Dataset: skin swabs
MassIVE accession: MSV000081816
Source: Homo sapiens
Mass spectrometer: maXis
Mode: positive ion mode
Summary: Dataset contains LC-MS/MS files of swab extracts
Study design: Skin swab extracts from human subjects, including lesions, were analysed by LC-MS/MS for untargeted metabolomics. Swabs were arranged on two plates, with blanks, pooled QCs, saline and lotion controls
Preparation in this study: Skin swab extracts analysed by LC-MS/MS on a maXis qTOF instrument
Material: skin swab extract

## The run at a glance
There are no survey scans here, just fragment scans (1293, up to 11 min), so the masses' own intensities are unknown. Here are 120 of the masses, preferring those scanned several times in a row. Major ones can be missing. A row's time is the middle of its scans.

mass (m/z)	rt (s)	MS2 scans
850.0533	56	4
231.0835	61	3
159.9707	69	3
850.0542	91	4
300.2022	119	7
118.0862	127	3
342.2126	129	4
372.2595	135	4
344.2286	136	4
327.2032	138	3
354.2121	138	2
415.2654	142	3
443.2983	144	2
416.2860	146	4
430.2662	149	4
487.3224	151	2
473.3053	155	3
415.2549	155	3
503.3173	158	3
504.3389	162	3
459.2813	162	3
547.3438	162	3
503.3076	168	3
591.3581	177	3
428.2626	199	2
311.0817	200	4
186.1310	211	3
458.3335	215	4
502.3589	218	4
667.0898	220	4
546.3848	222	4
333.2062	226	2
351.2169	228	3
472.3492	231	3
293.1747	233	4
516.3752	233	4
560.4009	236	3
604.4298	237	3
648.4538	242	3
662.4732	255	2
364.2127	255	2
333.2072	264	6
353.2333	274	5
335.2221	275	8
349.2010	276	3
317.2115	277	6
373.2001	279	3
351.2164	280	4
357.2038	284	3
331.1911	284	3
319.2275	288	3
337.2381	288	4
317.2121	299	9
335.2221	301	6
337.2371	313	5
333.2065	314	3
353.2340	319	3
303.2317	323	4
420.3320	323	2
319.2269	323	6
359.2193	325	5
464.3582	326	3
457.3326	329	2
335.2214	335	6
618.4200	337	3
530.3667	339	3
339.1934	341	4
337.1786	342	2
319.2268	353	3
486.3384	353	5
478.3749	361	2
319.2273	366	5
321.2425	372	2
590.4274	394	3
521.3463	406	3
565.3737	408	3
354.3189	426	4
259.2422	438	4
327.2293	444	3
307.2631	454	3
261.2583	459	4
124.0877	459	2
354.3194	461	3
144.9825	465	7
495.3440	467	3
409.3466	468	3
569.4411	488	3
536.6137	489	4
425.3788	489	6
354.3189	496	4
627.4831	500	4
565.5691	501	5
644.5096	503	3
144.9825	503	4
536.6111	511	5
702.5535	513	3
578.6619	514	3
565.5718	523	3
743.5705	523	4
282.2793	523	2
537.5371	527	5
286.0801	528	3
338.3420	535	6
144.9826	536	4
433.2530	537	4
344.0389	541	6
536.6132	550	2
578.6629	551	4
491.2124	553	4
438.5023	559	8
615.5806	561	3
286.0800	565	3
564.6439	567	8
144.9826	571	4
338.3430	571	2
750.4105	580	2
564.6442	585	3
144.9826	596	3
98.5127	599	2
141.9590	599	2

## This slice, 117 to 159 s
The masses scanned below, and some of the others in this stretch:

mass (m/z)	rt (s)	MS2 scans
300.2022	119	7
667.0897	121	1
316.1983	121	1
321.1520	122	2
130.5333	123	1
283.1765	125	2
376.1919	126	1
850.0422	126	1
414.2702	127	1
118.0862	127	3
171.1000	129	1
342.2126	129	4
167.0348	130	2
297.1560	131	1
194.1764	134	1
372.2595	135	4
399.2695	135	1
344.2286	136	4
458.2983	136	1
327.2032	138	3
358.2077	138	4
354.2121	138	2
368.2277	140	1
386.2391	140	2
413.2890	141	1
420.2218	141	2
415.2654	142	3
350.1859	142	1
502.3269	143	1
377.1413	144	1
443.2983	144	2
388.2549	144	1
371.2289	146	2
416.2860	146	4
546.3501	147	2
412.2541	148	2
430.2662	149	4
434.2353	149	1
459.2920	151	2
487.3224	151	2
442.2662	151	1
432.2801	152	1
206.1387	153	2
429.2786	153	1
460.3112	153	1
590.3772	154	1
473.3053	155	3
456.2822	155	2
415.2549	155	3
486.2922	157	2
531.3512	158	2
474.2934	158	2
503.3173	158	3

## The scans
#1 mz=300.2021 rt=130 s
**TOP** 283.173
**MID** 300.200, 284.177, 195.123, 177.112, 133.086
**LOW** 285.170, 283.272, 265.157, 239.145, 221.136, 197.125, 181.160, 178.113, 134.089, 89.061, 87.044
Hexaethylene glycol, OCCOCCOCCOCCOCCOCCO; C12H26O7, [M+NH4]+. No standard was run.
Candidates for C12H26O7 [M+NH4]+, with the chance of each: Hexaethylene glycol, OCCOCCOCCOCCOCCOCCO (96%); something else (4%)
Fragment ions: 300.200 = C12H30NO7+ (precursor); 283.173 = C12H27O7+ loss of NH3; 195.123 = C8H19O5+ (*OCCOCCOCCOCCO); 133.086 = C6H13O3+ (*CCOCCOCCO); 89.061 = C4H9O2+ (*CCOCCO)

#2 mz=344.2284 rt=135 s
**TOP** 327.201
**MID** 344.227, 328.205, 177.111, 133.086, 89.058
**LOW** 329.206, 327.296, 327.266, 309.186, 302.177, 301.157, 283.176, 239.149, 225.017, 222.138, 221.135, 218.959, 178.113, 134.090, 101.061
heptaethylene glycol, OCCOCCOCCOCCOCCOCCOCCO; C14H30O8, [M+NH4]+. No standard was run.
Candidates for C14H30O8 [M+NH4]+, with the chance of each: heptaethylene glycol, OCCOCCOCCOCCOCCOCCOCCO (97%); something else (3%)
Fragment ions: 344.227 = C14H34NO8+ (precursor); 327.201 = C14H31O8+ loss of NH3; 177.111 = C8H17O4+ (*CCOCCOCCOCCO); 133.086 = C6H13O3+ (*CCOCCOCCO); 89.058 = C4H9O2+ (*CCOCCO)

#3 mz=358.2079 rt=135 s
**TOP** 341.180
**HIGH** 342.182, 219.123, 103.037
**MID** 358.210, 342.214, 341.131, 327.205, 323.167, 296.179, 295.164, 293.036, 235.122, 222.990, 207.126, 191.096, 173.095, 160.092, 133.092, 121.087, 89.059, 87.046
Tentative composition C15H28N5O5+.
Candidates for C15H27N5O5 [M+H]+, with the chance of each: CC(C)=CCN(CC1CCOC1)C(=N[N+](=O)[O-])N(C)CC(N)C(=O)O (14%); something else (86%)
Fragment ions: 358.210 = C15H28N5O5+ (precursor); 341.180 = C15H25N4O5+ loss of NH3; 323.167 = C15H23N4O4+ loss of H2O + NH3; 219.123 = C10H19O5+; 173.095 = C12H13O+; 121.087 = C5H13O3+; 89.059 = C4H9O2+; 87.046 = C4H7O2+

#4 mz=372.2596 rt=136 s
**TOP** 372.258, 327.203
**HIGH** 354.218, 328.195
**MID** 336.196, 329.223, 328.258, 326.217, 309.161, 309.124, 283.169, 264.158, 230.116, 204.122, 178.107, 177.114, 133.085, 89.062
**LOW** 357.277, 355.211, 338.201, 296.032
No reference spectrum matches. No confident formula. Neutral losses: C2H7N to 327.203.

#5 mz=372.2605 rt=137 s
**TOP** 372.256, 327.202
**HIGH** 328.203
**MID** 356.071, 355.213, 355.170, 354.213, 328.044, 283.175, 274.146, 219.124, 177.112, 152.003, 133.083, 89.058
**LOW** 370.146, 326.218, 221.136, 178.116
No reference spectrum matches. No confident formula. Neutral losses: C2H7N to 327.202. Small ions: 89.058 C4H9O2+.

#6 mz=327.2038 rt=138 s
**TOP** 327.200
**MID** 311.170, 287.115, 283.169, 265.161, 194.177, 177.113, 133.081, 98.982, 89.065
Elutes with scan 2, and the two masses fit one molecule, C14H30O8, as [M+NH4]+ there and [M+H]+ here. That would make the ion C14H31O8+.

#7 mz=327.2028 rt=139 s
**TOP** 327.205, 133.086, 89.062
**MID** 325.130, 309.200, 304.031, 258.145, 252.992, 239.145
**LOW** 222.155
Elutes with scan 2, and the two masses fit one molecule, C14H30O8, as [M+NH4]+ there and [M+H]+ here. [M+H]+ of C14H30O8; best candidate, uncertain: heptaethylene glycol, OCCOCCOCCOCCOCCOCCOCCO.

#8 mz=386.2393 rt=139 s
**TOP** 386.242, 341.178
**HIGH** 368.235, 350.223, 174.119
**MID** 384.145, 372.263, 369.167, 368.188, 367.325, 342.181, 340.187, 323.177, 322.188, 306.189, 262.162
Tentative composition C20H33N3NaO3+. This scan alone may not settle the call.

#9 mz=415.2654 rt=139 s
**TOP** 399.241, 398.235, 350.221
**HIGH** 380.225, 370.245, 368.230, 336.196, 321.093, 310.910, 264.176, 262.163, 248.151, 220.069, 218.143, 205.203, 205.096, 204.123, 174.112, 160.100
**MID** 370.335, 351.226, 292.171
Tentative composition C17H39N2O9+. This ion alone may not settle the call.
Fragment ions: 398.235 = C17H36NO9+ loss of NH3; 380.225 = C17H34NO8+ loss of H2O + NH3; 370.245 = C16H36NO8+ loss of CH3NO; 368.230 = C16H34NO8+ loss of CH5NO; 350.221 = C16H32NO7+; 205.096 = C11H13N2O2+; 204.123 = C9H18NO4+; 174.112 = C8H16NO3+

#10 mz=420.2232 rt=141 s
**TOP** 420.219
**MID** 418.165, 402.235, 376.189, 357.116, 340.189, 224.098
Tentative composition C17H35NNaO9+. This ion alone may not settle the call.

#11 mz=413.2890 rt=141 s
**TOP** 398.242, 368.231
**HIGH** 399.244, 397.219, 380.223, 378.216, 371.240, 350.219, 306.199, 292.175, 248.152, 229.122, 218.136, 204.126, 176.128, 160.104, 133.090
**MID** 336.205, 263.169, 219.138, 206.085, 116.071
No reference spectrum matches. No confident formula. Neutral losses: C3H6 to 371.240, C2H7N to 368.231. Small ions: 116.071 C5H10NO2+.

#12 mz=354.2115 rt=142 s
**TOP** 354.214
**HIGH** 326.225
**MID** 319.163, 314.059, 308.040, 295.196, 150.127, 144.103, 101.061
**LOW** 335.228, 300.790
Tentative composition C15H32NO8+. This scan alone may not settle the call.

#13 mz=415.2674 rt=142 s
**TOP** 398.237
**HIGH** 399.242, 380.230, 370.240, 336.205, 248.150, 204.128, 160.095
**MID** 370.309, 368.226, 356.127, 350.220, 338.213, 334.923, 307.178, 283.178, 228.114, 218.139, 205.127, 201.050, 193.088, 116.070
Tentative composition C17H39N2O9+.
Candidates for C17H35NO9 [M+NH4]+, with the chance of each: O=CNCCOCCOCCOCCOCCOCCOCCOCCO (in silico) (6%); O=CN(CCOCCOCCOCCO)CCOCCOCCOCCO (in silico) (6%); something else (88%)
Fragment ions: 398.237 = C17H36NO9+ loss of NH3; 380.230 = C17H34NO8+ loss of H2O + NH3; 370.240 = C16H36NO8+ loss of CH3NO; 368.226 = C16H34NO8+ loss of CH5NO; 350.220 = C16H32NO7+; 338.213 = C15H32NO7+ loss of C2H7NO2; 336.205 = C15H30NO7+; 307.178 = C14H27O7+; 218.139 = C10H20NO4+; 201.050 = C7H9N2O5+; 160.095 = C7H14NO3+; 116.070 = C5H10NO2+

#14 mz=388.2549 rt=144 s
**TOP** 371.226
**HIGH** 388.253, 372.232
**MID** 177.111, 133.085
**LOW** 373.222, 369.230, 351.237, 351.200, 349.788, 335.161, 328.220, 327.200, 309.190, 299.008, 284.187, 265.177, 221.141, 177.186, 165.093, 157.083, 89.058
Likely Octaethylene glycol, OCCOCCOCCOCCOCCOCCOCCOCCO (C16H34O9, [M+NH4]+). This scan alone may not settle the call.
Candidates for C16H34O9 [M+NH4]+, with the chance of each: Octaethylene glycol, OCCOCCOCCOCCOCCOCCOCCOCCO (84%); something else (16%)
Fragment ions: 388.253 = C16H38NO9+ (precursor); 371.226 = C16H35O9+ loss of NH3; 177.111 = C8H17O4+ (*CCOCCOCCOCCO); 133.085 = C6H13O3+ (*CCOCCOCCO)

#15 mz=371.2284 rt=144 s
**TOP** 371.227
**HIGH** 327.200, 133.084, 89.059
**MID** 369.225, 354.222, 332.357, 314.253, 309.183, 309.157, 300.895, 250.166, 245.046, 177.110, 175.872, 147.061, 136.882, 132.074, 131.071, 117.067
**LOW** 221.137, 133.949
Appears at about the same time as scan 14, and together they fit one molecule, C16H34O9, as [M+NH4]+ there and [M+H]+ here. That would make the ion C16H35O9+.
Fragment ions: 327.200 = C14H31O8+ loss of C2H4O; 309.157 = C13H25O8+; 221.137 = C10H21O5+; 177.110 = C8H17O4+; 133.084 = C6H13O3+; 131.071 = C6H11O3+; 89.059 = C4H9O2+

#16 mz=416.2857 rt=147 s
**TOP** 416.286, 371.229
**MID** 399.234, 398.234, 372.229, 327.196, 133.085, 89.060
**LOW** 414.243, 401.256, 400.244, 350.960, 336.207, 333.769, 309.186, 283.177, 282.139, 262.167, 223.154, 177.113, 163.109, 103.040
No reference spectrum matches. No confident formula. Neutral losses: C2H7N to 371.229. Small ions: 89.060 C4H9O2+.

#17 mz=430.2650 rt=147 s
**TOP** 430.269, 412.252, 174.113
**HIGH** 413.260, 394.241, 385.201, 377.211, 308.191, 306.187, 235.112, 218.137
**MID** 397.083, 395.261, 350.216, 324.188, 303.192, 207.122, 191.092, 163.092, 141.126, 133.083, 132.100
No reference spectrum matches. No confident formula. Neutral losses: H2O to 412.252, 2 H2O to 394.241.

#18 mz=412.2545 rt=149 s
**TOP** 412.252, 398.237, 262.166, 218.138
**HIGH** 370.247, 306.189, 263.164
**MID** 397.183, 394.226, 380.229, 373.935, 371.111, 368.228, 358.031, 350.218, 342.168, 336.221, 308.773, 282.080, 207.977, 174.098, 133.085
Tentative composition C18H38NO9+. This ion alone may not settle the call.
Fragment ions: 412.252 = C18H38NO9+ (precursor); 398.237 = C17H36NO9+ loss of CH2; 380.229 = C17H34NO8+ loss of CH4O; 370.247 = C16H36NO8+ loss of C2H2O; 368.228 = C16H34NO8+ loss of C2H4O; 350.218 = C16H32NO7+ loss of C2H6O2; 306.189 = C14H28NO6+; 263.164 = C16H23O3+; 262.166 = C12H24NO5+; 218.138 = C10H20NO4+; 133.085 = C6H13O3+

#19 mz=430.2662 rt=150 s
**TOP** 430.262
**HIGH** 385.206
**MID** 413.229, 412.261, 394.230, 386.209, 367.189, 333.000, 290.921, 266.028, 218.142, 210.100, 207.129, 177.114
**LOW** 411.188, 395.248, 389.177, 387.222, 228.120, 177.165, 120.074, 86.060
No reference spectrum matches. No confident formula. Neutral losses: C2H7N to 385.206. Small ions: 86.060 C4H8NO+.

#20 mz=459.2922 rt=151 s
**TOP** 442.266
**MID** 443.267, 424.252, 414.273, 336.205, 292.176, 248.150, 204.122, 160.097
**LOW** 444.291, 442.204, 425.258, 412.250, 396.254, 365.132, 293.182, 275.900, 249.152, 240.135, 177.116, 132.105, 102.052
Tentative composition C19H43N2O10+. This ion alone may not settle the call.
Fragment ions: 442.266 = C19H40NO10+ loss of NH3; 424.252 = C19H38NO9+ loss of H2O + NH3; 414.273 = C18H40NO9+ loss of CH3NO; 412.250 = C18H38NO9+ loss of CH5NO; 248.150 = C11H22NO5+; 204.122 = C9H18NO4+; 160.097 = C7H14NO3+

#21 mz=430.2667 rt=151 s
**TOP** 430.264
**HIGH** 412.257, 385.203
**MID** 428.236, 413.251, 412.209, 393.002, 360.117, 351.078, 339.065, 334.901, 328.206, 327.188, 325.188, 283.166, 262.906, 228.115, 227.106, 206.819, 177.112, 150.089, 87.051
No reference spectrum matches. Ranked ion formulas (unconfirmed): C24H36N3O4+, score 0.17. Neutral losses: H2O to 412.257.

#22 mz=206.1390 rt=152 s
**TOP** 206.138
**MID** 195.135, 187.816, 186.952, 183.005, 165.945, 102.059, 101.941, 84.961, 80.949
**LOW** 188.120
The ion is C9H20NO4+. This scan alone may not settle the call.

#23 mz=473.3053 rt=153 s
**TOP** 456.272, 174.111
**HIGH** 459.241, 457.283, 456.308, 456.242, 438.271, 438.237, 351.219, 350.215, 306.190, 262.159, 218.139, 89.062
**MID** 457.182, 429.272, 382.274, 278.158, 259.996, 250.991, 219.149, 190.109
Tentative composition C20H45N2O10+. This ion alone may not settle the call.

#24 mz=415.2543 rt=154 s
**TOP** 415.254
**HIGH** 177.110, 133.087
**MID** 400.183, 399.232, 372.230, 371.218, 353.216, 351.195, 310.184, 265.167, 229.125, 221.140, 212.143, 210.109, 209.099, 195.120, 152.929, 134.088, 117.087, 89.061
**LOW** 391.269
[M+H]+ of C18H38O10; best candidate, uncertain: Nonaethylene glycol, OCCOCCOCCOCCOCCOCCOCCOCCOCCO.

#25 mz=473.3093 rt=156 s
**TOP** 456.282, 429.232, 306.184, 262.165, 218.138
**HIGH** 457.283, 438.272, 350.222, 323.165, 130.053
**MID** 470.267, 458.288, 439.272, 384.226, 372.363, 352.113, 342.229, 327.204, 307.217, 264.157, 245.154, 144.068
Tentative composition C20H45N2O10+. This ion alone may not settle the call.

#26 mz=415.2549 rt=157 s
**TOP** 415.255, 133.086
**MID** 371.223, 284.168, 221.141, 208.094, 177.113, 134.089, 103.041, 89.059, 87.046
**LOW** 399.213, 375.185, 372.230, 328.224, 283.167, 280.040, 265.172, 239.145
Likely Nonaethylene glycol, OCCOCCOCCOCCOCCOCCOCCOCCOCCO (C18H38O10, [M+H]+). Likely class: Organooxygen compounds.
Candidates for C18H38O10 [M+H]+, with the chance of each: Nonaethylene glycol, OCCOCCOCCOCCOCCOCCOCCOCCOCCO (81%); something else (19%)
Fragment ions: 415.255 = C18H39O10+ (precursor); 371.223 = C16H35O9+ loss of C2H4O; 221.141 = C10H21O5+ (*CCOCCOCCOCCOCCO); 177.113 = C8H17O4+ (*CCOCCOCCOCCO); 133.086 = C6H13O3+ (*CCOCCOCCO); 89.059 = C4H9O2+ (*CCOCCO)

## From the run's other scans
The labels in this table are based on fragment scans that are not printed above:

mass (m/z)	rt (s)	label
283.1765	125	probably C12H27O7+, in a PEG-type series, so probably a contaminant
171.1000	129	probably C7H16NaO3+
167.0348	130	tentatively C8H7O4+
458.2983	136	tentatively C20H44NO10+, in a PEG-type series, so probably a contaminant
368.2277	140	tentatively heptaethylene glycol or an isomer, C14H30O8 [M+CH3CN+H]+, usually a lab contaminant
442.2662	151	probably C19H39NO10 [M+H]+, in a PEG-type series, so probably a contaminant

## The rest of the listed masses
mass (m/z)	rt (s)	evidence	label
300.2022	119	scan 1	Hexaethylene glycol, C12H26O7 [M+NH4]+, usually a lab contaminant
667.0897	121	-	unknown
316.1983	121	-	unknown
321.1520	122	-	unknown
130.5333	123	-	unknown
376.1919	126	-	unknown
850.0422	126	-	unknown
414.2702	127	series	likely a PEG-type polymer or detergent, in a series with steps of C2H4O
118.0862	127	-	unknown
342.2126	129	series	likely a PEG-type polymer or detergent, in a series with steps of C2H4O
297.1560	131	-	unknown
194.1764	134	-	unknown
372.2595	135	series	likely a PEG-type polymer or detergent, in a series with steps of C2H4O
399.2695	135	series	likely a PEG-type polymer or detergent, in a series with steps of C2H4O
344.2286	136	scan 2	heptaethylene glycol, C14H30O8 [M+NH4]+, usually a lab contaminant
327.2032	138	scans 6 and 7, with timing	probably [M+H]+ of the molecule that gives 344.2286 (heptaethylene glycol), usually a lab contaminant
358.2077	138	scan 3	tentatively C15H28N5O5+
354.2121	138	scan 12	tentatively C15H32NO8+
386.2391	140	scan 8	tentatively C20H33N3NaO3+
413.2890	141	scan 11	unknown
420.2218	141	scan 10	tentatively C17H35NNaO9+
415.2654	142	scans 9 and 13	tentatively C17H39N2O9+
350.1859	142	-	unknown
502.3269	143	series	likely a PEG-type polymer or detergent, in a series with steps of C2H4O
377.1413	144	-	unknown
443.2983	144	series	likely a PEG-type polymer or detergent, in a series with steps of C2H4O
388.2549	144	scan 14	likely Octaethylene glycol, C16H34O9 [M+NH4]+, usually a lab contaminant
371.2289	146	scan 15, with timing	probably [M+H]+ of the molecule that gives 388.2549 (likely Octaethylene glycol), usually a lab contaminant
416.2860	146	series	likely a PEG-type polymer or detergent, in a series with steps of C2H4O
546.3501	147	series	likely a PEG-type polymer or detergent, in a series with steps of C2H4O
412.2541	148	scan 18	tentatively C18H38NO9+
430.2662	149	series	likely a PEG-type polymer or detergent, in a series with steps of C2H4O
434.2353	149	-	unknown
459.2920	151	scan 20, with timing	probably [M+NH4]+ of the molecule that gives 442.2662 (C19H39NO10), in a PEG-type series, so probably a contaminant
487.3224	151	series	likely a PEG-type polymer or detergent, in a series with steps of C2H4O
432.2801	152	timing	probably [M+NH4]+ of the molecule that gives 415.2549 (likely Nonaethylene glycol), usually a lab contaminant
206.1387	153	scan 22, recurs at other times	probably C9H20NO4+ (perhaps background, or a peak's tail)
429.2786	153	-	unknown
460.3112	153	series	likely a PEG-type polymer or detergent, in a series with steps of C2H4O
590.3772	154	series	likely a PEG-type polymer or detergent, in a series with steps of C2H4O
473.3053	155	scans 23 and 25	tentatively C20H45N2O10+
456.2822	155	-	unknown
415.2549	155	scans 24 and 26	likely Nonaethylene glycol, C18H38O10 [M+H]+, usually a lab contaminant
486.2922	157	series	likely a PEG-type polymer or detergent, in a series with steps of C2H4O
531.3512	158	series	likely a PEG-type polymer or detergent, in a series with steps of C2H4O
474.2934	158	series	likely a PEG-type polymer or detergent, in a series with steps of C2H4O
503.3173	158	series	likely a PEG-type polymer or detergent, in a series with steps of C2H4O

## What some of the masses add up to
- At 136 s, 2 masses probably come from one molecule, heptaethylene glycol (C14H30O8), usually a lab contaminant: 344.2286 [M+NH4]+ and 327.2032 [M+H]+.
- At 144 s, 2 masses probably come from one molecule, likely Octaethylene glycol (C16H34O9), usually a lab contaminant: 388.2549 [M+NH4]+ and 371.2289 [M+H]+.
- At 151 s, 2 masses probably come from one molecule, C19H39NO10, in a PEG-type series, so probably a contaminant: 442.2662 [M+H]+ and 459.2920 [M+NH4]+.
- At 155 s, 2 masses probably come from one molecule, likely Nonaethylene glycol (C18H38O10), usually a lab contaminant: 415.2549 [M+H]+ and 432.2801 [M+NH4]+.